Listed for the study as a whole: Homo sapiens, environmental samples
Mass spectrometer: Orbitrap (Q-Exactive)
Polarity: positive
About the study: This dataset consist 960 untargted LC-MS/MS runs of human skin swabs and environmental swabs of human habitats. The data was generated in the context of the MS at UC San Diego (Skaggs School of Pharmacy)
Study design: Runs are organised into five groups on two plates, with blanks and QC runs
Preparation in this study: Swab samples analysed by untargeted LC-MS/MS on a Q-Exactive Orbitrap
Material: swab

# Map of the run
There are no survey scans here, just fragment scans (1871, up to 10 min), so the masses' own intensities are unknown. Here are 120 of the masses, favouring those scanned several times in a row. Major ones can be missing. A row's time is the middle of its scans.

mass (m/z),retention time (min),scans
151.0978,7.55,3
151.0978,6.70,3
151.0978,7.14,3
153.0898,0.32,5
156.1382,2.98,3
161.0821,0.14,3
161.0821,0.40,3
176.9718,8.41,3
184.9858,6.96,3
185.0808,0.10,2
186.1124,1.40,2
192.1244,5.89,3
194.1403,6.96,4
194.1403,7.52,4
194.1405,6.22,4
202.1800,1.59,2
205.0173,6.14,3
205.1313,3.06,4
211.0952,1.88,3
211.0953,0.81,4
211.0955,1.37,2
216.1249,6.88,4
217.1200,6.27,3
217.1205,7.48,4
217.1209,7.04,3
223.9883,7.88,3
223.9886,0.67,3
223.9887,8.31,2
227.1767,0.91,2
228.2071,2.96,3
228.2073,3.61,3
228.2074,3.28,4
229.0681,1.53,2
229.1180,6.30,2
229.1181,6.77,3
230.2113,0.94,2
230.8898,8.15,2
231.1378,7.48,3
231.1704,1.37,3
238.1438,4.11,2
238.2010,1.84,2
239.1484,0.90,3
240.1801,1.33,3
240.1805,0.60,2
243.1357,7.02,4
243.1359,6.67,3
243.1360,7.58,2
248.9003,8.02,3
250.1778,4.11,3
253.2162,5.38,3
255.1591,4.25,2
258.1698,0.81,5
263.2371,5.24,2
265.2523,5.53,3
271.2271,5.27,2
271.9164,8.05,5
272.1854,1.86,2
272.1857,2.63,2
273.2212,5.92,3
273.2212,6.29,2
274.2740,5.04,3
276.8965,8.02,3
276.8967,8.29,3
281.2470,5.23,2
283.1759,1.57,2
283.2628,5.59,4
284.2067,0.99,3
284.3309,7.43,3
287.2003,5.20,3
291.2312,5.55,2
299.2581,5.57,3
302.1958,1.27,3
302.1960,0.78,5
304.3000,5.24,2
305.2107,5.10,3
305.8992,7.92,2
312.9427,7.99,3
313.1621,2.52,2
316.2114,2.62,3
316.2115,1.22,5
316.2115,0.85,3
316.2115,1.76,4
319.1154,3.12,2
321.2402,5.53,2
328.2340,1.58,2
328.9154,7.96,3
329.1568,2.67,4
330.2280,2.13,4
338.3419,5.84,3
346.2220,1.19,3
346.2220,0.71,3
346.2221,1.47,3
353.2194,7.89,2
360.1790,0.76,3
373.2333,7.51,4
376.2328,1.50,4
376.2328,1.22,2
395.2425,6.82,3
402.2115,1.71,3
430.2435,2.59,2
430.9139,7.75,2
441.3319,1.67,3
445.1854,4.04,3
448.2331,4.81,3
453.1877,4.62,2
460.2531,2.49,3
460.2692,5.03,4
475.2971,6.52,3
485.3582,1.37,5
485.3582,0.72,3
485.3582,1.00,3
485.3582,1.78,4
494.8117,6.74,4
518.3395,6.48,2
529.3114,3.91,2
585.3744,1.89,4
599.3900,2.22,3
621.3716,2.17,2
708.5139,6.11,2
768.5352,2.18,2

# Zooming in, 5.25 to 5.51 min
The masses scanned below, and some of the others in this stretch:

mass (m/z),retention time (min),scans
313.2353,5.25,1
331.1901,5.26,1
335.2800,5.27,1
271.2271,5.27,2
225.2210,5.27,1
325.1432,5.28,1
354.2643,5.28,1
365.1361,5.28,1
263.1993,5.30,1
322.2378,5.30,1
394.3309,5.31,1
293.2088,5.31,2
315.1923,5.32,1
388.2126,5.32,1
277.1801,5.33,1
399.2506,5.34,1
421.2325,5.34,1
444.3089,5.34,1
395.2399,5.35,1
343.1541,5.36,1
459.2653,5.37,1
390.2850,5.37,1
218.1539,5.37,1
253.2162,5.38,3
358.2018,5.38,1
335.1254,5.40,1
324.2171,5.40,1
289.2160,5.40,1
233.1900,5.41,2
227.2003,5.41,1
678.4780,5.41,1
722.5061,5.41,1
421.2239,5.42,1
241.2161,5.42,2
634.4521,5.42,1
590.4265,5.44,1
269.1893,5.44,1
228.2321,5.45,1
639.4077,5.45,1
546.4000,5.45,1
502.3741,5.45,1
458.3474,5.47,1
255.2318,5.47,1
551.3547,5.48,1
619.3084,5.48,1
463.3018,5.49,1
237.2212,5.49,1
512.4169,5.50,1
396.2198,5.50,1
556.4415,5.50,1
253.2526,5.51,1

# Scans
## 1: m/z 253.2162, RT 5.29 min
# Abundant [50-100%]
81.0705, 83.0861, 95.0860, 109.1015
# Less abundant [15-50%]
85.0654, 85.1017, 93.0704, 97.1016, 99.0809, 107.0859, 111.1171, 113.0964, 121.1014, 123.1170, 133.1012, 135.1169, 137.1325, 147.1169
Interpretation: Peaks explained: 109.1015 C8H13+, 95.0860 C7H11+, 81.0705 C6H9+. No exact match. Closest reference: FA 20:2 ([M+H]+ 309.2788), shifted by -56.0626 (-C4H8). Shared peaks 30, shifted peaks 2. So [M+H]+ of C16H28O2. Likely change: C4H8 fewer (shorter chain). The link is tentative.

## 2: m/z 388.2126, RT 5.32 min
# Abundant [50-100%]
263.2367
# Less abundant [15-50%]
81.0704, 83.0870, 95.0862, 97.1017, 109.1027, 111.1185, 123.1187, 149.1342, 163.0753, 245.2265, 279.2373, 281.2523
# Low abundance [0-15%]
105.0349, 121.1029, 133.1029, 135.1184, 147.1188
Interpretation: Ion formula C22H30NO5+; adduct and structure open. This scan alone may not settle the call. Much of the strong signal is not assigned to this ion.

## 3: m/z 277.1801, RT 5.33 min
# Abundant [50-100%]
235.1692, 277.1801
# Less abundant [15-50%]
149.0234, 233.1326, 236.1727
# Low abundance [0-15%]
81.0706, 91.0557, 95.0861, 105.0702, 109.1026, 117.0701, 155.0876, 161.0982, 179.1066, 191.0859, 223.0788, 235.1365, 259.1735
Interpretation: Ion formula C17H25O3+; adduct and structure open. This scan alone may not settle the call. (p = 0.95).
Candidates for C17H24O3 [M+H]+, with the chance of each: cyclandelate, CC1CC(OC(=O)C(O)c2ccccc2)CC(C)(C)C1 (0.32); CC(=O)Oc1c(C)cc2c(c1O)C(C)CCC2C(C)C (0.03); other (0.65)

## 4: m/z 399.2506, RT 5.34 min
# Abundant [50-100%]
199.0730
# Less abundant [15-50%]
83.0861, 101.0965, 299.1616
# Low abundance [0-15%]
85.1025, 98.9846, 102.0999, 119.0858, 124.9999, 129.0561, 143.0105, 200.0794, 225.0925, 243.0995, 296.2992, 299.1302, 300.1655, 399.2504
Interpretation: Fragments: 299.1616 C12H28O6P+, 199.0730 C6H16O5P+, 101.0965 C6H13O+. C18H39O7P, [M+H]+: Tri(butoxyethyl)phosphate or an isomer (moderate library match). CCCCOCCOP(=O)(OCCOCCCC)OCCOCCCC

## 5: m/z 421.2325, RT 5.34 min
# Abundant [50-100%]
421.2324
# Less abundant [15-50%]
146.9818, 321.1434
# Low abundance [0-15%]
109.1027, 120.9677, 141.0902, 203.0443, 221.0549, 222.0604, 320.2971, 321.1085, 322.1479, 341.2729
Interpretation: Comes out with scan 4, and together they fit one molecule, C18H39O7P, as [M+H]+ there and [M+Na]+ here. That would make the ion C18H39NaO7P+.
Candidates for C18H39O7P [M+Na]+, with the chance of each: Tri(butoxyethyl)phosphate, CCCCOCCOP(=O)(OCCOCCCC)OCCOCCCC (0.17); other (0.83)

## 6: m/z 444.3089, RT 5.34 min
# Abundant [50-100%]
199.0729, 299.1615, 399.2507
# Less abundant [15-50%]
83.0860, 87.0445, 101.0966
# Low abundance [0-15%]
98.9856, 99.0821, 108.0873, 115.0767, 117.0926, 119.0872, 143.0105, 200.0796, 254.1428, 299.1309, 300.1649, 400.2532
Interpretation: Peaks explained: 399.2507 C18H40O7P+, 299.1615 C12H28O6P+, 199.0729 C6H16O5P+, 101.0966 C6H13O+. Ion C20H47NO7P+, likely [M+NH4]+ of C20H43O7P; structure open. (p = 0.83).
Candidates for C20H43O7P [M+NH4]+, with the chance of each: CCCCCCOCCOP(=O)(OCCOCCCC)OCCOCCCC (in silico) (0.10); other (0.90)

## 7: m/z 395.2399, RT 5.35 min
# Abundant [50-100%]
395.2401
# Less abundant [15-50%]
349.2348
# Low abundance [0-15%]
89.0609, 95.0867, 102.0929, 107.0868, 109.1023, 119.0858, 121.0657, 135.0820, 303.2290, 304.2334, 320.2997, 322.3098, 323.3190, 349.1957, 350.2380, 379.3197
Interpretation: Ion C20H36NaO6+, likely [M+Na]+ of C20H36O6; structure open. This scan alone may not settle the call. (p = 0.71)

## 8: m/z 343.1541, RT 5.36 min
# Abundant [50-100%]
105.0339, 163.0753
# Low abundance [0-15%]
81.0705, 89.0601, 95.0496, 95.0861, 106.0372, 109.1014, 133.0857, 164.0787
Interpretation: Fragment formulas: 163.0753 C10H11O2+, 105.0339 C7H5O+. Ion formula C20H23O5+; adduct and structure open. (p = 1.00) Likely class: Benzene and substituted derivatives.

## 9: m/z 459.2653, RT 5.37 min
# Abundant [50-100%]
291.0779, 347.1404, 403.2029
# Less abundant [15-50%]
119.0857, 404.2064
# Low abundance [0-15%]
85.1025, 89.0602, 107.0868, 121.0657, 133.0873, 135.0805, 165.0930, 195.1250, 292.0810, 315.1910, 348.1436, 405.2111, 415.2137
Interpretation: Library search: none. Candidate ion formulas, none certain: C29H35N2O3+, score 0.15. Precursor loses C4H8 to 403.2029. Small ions: 119.0857 C9H11+, 89.0602 C4H9O2+.

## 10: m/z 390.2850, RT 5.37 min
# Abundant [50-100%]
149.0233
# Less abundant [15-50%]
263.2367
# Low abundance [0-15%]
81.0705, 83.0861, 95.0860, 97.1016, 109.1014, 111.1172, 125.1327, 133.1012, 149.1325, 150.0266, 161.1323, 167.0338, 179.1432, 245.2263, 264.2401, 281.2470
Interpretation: Appears at about the same time as scan 7, and the two masses fit one molecule, C20H36O6, as [M+Na]+ there and [M+NH4]+ here. Without that clue: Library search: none. Formula: undetermined. Small ions: 111.1172 C8H15+, 97.1016 C7H13+, 95.0860 C7H11+, 83.0861 C6H11+, 81.0705 C6H9+.

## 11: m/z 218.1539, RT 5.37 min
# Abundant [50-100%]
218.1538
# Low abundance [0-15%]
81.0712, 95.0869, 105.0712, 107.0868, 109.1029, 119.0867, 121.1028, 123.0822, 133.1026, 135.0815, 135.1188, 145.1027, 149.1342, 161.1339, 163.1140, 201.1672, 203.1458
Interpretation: Tentative composition C14H20NO+.

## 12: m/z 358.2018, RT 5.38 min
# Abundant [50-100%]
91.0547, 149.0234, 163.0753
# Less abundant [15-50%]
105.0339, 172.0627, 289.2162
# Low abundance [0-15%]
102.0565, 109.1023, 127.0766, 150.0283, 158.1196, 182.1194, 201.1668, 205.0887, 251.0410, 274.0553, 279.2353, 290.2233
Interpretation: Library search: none. Candidate ion formulas, none certain: C21H28NO4+, score 0.57. Under C21H28NO4+: assigned product ions: 163.0753 C10H11O2+, 149.0234 C8H5O3+, 91.0547 C7H7+.

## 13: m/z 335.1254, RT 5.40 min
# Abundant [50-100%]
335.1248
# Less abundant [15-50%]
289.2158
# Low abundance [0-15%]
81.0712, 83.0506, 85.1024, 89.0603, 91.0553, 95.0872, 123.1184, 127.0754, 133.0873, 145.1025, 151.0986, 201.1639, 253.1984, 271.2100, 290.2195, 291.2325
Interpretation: Ion formula C19H20NaO4+; adduct and structure open. Another ion of the same compound would help confirm this.

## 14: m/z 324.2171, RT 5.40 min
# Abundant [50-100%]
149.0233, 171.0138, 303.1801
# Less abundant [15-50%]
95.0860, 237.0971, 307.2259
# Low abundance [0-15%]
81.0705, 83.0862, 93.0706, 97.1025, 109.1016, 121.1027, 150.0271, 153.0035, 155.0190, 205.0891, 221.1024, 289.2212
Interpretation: Ion C18H30NO4+, likely [M+NH4]+ of C18H26O4; structure open.

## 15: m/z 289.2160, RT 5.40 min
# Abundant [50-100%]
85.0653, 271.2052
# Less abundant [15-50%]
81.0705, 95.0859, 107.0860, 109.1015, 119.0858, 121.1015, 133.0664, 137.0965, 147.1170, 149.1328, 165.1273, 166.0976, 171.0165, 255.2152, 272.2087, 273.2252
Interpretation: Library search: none. Candidate ion formulas, none certain: C19H29O2+, score 0.94. Under C19H29O2+: peaks explained: 271.2052 C19H27O+, 85.0653 C5H9O+. Precursor loses H2O to 271.2052.

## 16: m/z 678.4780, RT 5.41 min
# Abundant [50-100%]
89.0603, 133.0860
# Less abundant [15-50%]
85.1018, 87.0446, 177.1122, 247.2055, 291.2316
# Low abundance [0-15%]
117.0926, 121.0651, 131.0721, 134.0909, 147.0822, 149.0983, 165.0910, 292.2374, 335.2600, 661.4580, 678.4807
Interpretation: Peaks explained: 291.2316 C19H31O2+, 133.0860 C6H13O3+, 89.0603 C4H9O2+, 87.0446 C4H7O2+. [M+NH4]+ of C35H64O11; a weak lead is CCCCCCCCCc1ccc(OCCOCCOCCOCCOCCOCCOCCOCCOCCOCCO)cc1 or something close to it. (p = 0.52). Likely class: Phenol ethers.
Candidates for C35H64O11 [M+NH4]+, with the chance of each: CCCCCCCCCc1ccc(OCCOCCOCCOCCOCCOCCOCCOCCOCCOCCO)cc1 (0.18); CCCCCCC(C)(C)c1ccc(OCCOCCOCCOCCOCCOCCOCCOCCOCCOCCO)cc1 (0.14); CC(C)CC(C)CC(C)c1ccc(OCCOCCOCCOCCOCCOCCOCCOCCOCCOCCO)cc1 (0.06); other (0.62)

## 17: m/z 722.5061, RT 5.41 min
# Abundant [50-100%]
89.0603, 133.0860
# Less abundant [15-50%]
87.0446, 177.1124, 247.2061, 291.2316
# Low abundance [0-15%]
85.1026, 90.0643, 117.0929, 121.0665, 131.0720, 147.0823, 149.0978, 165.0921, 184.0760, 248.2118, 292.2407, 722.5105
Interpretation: Fragments: 133.0860 C6H13O3+, 89.0603 C4H9O2+. [M+NH4]+ of C37H68O12; a weak lead is CCCCCCCCCc1ccc(OCCOCCOCCOCCOCCOCCOCCOCCOCCOCCOCCO)cc1 or something close to it. (p = 0.52).
Candidates for C37H68O12 [M+NH4]+, with the chance of each: CCCCCCCCCc1ccc(OCCOCCOCCOCCOCCOCCOCCOCCOCCOCCOCCO)cc1 (0.37); CCCCCCC(C)(C)c1ccc(OCCOCCOCCOCCOCCOCCOCCOCCOCCOCCOCCO)cc1 (0.11); CCC(C)CCC(CC)c1ccc(OCCOCCOCCOCCOCCOCCOCCOCCOCCOCCOCCO)cc1 (0.06); other (0.46)

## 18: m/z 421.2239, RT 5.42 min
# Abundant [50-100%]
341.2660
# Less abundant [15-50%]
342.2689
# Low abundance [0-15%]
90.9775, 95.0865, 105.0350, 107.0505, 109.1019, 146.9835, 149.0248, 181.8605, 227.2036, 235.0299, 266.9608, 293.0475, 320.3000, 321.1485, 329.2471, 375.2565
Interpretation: [M+Na]+ of C18H38O7S; a weak lead is 2-[2-(2-dodecoxyethoxy)ethoxy]ethyl hydrogen sulfate, CCCCCCCCCCCCOCCOCCOCCOS(=O)(=O)O or something close to it. This scan alone may not settle the call. (p = 0.52)

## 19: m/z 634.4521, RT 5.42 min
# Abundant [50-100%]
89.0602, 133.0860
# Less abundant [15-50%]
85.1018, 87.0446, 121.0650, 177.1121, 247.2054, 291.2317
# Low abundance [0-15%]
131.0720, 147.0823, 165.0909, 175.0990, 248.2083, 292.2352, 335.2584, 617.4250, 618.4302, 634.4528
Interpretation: Assigned product ions: 133.0860 C6H13O3+, 89.0602 C4H9O2+. [M+NH4]+, C33H60O10, C(O)COCCOCCOCCOCCOCCOCCOCCOCCOc1ccc(CCCCCCCCC)cc1, Nonoxynol-9 [level 2] Isomers are not excluded.

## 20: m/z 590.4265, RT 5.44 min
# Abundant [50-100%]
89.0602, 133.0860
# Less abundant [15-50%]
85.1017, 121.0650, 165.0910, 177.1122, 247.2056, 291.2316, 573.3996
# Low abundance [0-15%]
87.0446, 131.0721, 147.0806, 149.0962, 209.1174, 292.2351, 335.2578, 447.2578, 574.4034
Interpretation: Assigned ions: 291.2316 C19H31O2+, 247.2056 C17H27O+, 121.0650 C8H9O+, 85.1017 C6H13+. [M+NH4]+ of C31H56O9; a weak lead is CCCCCCCCCc1ccc(OCCOCCOCCOCCOCCOCCOCCOCCO)cc1 or something close to it. (p = 0.52). Likely class: Phenol ethers.
Candidates for C31H56O9 [M+NH4]+, with the chance of each: CCCCCCCCCc1ccc(OCCOCCOCCOCCOCCOCCOCCOCCO)cc1 (0.30); CCCCCCC(C)(C)c1ccc(OCCOCCOCCOCCOCCOCCOCCOCCO)cc1 (0.20); other (0.50)

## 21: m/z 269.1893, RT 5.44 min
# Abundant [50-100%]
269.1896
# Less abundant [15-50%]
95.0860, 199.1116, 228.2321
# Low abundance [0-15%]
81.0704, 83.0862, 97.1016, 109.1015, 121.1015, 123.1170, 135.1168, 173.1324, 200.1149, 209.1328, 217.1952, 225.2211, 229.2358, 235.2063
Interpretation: Tentative composition C19H25O+. This scan alone may not settle the call. (p = 0.70)

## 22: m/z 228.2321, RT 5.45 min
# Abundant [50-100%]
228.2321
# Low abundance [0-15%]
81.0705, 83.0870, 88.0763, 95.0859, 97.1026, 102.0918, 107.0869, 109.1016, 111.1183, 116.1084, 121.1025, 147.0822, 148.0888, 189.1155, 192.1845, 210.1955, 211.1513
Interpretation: Assigned product ions: 102.0918 C5H12NO+, 95.0859 C7H11+, 88.0763 C4H10NO+. Ion C14H30NO+, likely [M+H]+ of C14H29NO; structure open. (p = 0.96).
Candidates for C14H29NO [M+H]+, with the chance of each: Tetradecanamide, CCCCCCCCCCCCCC(N)=O (0.23); other (0.77)

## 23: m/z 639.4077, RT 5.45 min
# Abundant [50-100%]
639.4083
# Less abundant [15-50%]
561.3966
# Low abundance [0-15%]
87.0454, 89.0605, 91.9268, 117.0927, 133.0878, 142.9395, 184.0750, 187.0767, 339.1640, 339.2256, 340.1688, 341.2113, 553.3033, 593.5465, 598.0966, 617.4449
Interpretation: Elutes with scan 19, and together they fit one molecule, C33H60O10, as [M+NH4]+ there and [M+Na]+ here. The ion is then C33H60NaO10+.

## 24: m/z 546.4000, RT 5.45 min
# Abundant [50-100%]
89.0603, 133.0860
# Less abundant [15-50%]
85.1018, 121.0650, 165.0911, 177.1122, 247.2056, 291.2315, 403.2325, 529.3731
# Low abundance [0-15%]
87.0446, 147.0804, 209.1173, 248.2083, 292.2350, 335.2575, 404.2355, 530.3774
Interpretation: Peaks explained: 291.2315 C19H31O2+, 121.0650 C8H9O+. [M+NH4]+ of C29H52O8; a weak lead is CCCCCCCCCc1ccc(OCCOCCOCCOCCOCCOCCOCCO)cc1 or something close to it. (p = 0.52).
Candidates for C29H52O8 [M+NH4]+, with the chance of each: CCCCCCCCCc1ccc(OCCOCCOCCOCCOCCOCCOCCO)cc1 (0.22); CCCCCCC(C)(C)c1ccc(OCCOCCOCCOCCOCCOCCOCCO)cc1 (0.18); other (0.60)

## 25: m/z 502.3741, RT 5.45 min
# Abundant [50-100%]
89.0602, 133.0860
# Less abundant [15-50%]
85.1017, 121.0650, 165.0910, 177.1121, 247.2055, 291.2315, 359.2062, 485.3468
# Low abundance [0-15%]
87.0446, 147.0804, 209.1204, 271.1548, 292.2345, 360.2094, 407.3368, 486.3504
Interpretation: Fragment formulas: 485.3468 C27H49O7+, 359.2062 C18H31O7+, 165.0910 C10H13O2+, 121.0650 C8H9O+. Ion C27H52NO7+, likely [M+NH4]+ of C27H48O7; structure open. (p = 0.99). Likely class: Benzene and substituted derivatives.
Candidates for C27H48O7 [M+NH4]+, with the chance of each: CCCCCCC(C)(C)c1ccc(OCCOCCOCCOCCOCCOCCO)cc1 (0.21); CCCCCCCCCc1ccc(OCCOCCOCCOCCOCCOCCO)cc1 (0.14); other (0.65)

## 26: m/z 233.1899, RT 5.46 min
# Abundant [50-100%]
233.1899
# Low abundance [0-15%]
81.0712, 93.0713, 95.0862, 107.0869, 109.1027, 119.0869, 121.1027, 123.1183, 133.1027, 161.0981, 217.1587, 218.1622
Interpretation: Ion formula C16H25O+; adduct and structure open. This scan alone may not settle the call. (p = 0.96)

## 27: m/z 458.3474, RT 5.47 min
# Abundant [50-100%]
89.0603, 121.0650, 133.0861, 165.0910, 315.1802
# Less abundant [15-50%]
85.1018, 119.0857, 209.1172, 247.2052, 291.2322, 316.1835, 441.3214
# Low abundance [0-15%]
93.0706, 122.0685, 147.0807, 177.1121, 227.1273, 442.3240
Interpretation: Peaks explained: 441.3214 C25H45O6+, 315.1802 C16H27O6+, 209.1172 C12H17O3+, 165.0910 C10H13O2+, 121.0650 C8H9O+, 85.1018 C6H13+. Ion C25H48NO6+, likely [M+NH4]+ of C25H44O6; structure open. (p = 0.98). Likely class: Benzene and substituted derivatives.
Candidates for C25H44O6 [M+NH4]+, with the chance of each: CCCCCCC(C)(C)c1ccc(OCCOCCOCCOCCOCCO)cc1 (0.28); CCCCCCCCCc1ccc(OCCOCCOCCOCCOCCO)cc1 (0.14); other (0.58)

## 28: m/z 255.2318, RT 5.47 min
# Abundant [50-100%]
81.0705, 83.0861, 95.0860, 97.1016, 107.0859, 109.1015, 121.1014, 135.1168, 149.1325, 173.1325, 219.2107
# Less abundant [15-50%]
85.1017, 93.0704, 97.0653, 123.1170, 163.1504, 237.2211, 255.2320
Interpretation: Fragments: 219.2107 C16H27+, 97.1016 C7H13+, 95.0860 C7H11+, 83.0861 C6H11+. Ion formula C16H31O2+; adduct and structure open. (p = 1.00)

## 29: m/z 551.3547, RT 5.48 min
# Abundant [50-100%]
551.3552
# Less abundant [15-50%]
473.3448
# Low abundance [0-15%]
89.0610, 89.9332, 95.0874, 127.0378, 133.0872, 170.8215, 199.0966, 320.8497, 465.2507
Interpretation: Comes out with scan 24, and together they fit one molecule, C29H52O8, as [M+NH4]+ there and [M+Na]+ here. So this ion is probably C29H52NaO8+.

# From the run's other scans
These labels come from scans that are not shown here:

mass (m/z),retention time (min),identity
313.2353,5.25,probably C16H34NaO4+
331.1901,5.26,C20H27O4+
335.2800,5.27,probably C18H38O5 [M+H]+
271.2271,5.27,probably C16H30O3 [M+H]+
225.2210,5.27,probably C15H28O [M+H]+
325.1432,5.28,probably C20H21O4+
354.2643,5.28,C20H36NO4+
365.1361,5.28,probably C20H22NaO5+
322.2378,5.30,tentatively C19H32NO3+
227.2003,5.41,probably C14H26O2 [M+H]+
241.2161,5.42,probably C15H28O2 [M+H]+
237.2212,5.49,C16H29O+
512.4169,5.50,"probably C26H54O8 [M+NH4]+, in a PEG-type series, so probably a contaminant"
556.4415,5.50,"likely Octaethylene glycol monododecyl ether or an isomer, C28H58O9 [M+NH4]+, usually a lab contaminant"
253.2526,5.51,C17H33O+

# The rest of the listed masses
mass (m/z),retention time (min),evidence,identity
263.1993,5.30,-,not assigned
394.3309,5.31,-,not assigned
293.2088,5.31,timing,probably [M+Na]+ of the molecule that gives 271.2271 (C16H30O3)
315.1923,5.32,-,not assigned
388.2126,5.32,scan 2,probably C22H30NO5+ (the spectrum may be mixed)
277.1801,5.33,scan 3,probably C17H25O3+
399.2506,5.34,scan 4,"tentatively Tri(butoxyethyl)phosphate or an isomer, C18H39O7P [M+H]+, usually a lab contaminant"
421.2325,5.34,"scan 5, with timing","probably [M+Na]+ of the molecule that gives 399.2506 (tentatively Tri(butoxyethyl)phosphate or an isomer), usually a lab contaminant"
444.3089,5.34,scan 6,probably C20H43O7P [M+NH4]+
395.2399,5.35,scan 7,probably C20H36O6 [M+Na]+
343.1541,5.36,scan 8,C20H23O5+
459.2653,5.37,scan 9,not assigned
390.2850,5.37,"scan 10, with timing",probably [M+NH4]+ of the molecule that gives 395.2399 (C20H36O6)
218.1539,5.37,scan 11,tentatively C14H20NO+
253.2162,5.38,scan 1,probably C16H28O2 [M+H]+
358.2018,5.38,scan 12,not assigned
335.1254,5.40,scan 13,probably C19H20NaO4+
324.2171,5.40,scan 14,probably C18H26O4 [M+NH4]+
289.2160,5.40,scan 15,not assigned
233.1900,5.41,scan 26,probably C16H25O+
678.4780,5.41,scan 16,"tentatively CCCCCCCCCc1ccc(OCCOCCOCCOCCOCCOCCOCCOCCOCCOCCO)cc1 or an isomer, C35H64O11 [M+NH4]+, usually a lab contaminant"
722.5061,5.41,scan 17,"tentatively CCCCCCCCCc1ccc(OCCOCCOCCOCCOCCOCCOCCOCCOCCOCCOCCO)cc1 or an isomer, C37H68O12 [M+NH4]+, usually a lab contaminant"
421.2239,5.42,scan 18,"tentatively 2-[2-(2-dodecoxyethoxy)ethoxy]ethyl hydrogen sulfate or an isomer, C18H38O7S [M+Na]+, usually a lab contaminant"
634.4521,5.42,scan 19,"putatively Nonoxynol-9, C33H60O10 [M+NH4]+, usually a lab contaminant"
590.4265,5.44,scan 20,"tentatively CCCCCCCCCc1ccc(OCCOCCOCCOCCOCCOCCOCCOCCO)cc1 or an isomer, C31H56O9 [M+NH4]+, usually a lab contaminant"
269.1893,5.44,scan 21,tentatively C19H25O+
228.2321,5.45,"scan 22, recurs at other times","probably C14H29NO [M+H]+ (perhaps background, or a peak's tail)"
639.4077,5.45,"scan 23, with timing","probably [M+Na]+ of the molecule that gives 634.4521 (putatively Nonoxynol-9), usually a lab contaminant"
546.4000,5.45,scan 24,"tentatively CCCCCCCCCc1ccc(OCCOCCOCCOCCOCCOCCOCCO)cc1 or an isomer, C29H52O8 [M+NH4]+, usually a lab contaminant"
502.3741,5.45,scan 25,"probably C27H48O7 [M+NH4]+, in a PEG-type series, so probably a contaminant"
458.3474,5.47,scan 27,"probably C25H44O6 [M+NH4]+, in a PEG-type series, so probably a contaminant"
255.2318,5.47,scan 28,C16H31O2+
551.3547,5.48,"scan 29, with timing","probably [M+Na]+ of the molecule that gives 546.4000 (tentatively CCCCCCCCCc1ccc(OCCOCCOCCOCCOCCOCCOCCO)cc1 or an isomer), usually a lab contaminant"
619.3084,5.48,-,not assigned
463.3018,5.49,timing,"probably [M+Na]+ of the molecule that gives 458.3474 (C25H44O6), in a PEG-type series, so probably a contaminant"
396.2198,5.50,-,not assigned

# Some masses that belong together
- At 5.27 min, 2 masses probably come from one molecule, C16H30O3: 271.2271 [M+H]+ and 293.2088 [M+Na]+.
- At 5.34 min, 2 masses probably come from one molecule, tentatively Tri(butoxyethyl)phosphate or an isomer (C18H39O7P), usually a lab contaminant: 399.2506 [M+H]+ and 421.2325 [M+Na]+.
- At 5.35 min, 2 masses probably come from one molecule, C20H36O6: 395.2399 [M+Na]+ and 390.2850 [M+NH4]+.
- At 5.42 min, 2 masses probably come from one molecule, putatively Nonoxynol-9 (C33H60O10), usually a lab contaminant: 634.4521 [M+NH4]+ and 639.4077 [M+Na]+.
- At 5.45 min, 2 masses probably come from one molecule, tentatively CCCCCCCCCc1ccc(OCCOCCOCCOCCOCCOCCOCCO)cc1 or an isomer (C29H52O8), usually a lab contaminant: 546.4000 [M+NH4]+ and 551.3547 [M+Na]+.
- At 5.47 min, 2 masses probably come from one molecule, C25H44O6, in a PEG-type series, so probably a contaminant: 458.3474 [M+NH4]+ and 463.3018 [M+Na]+.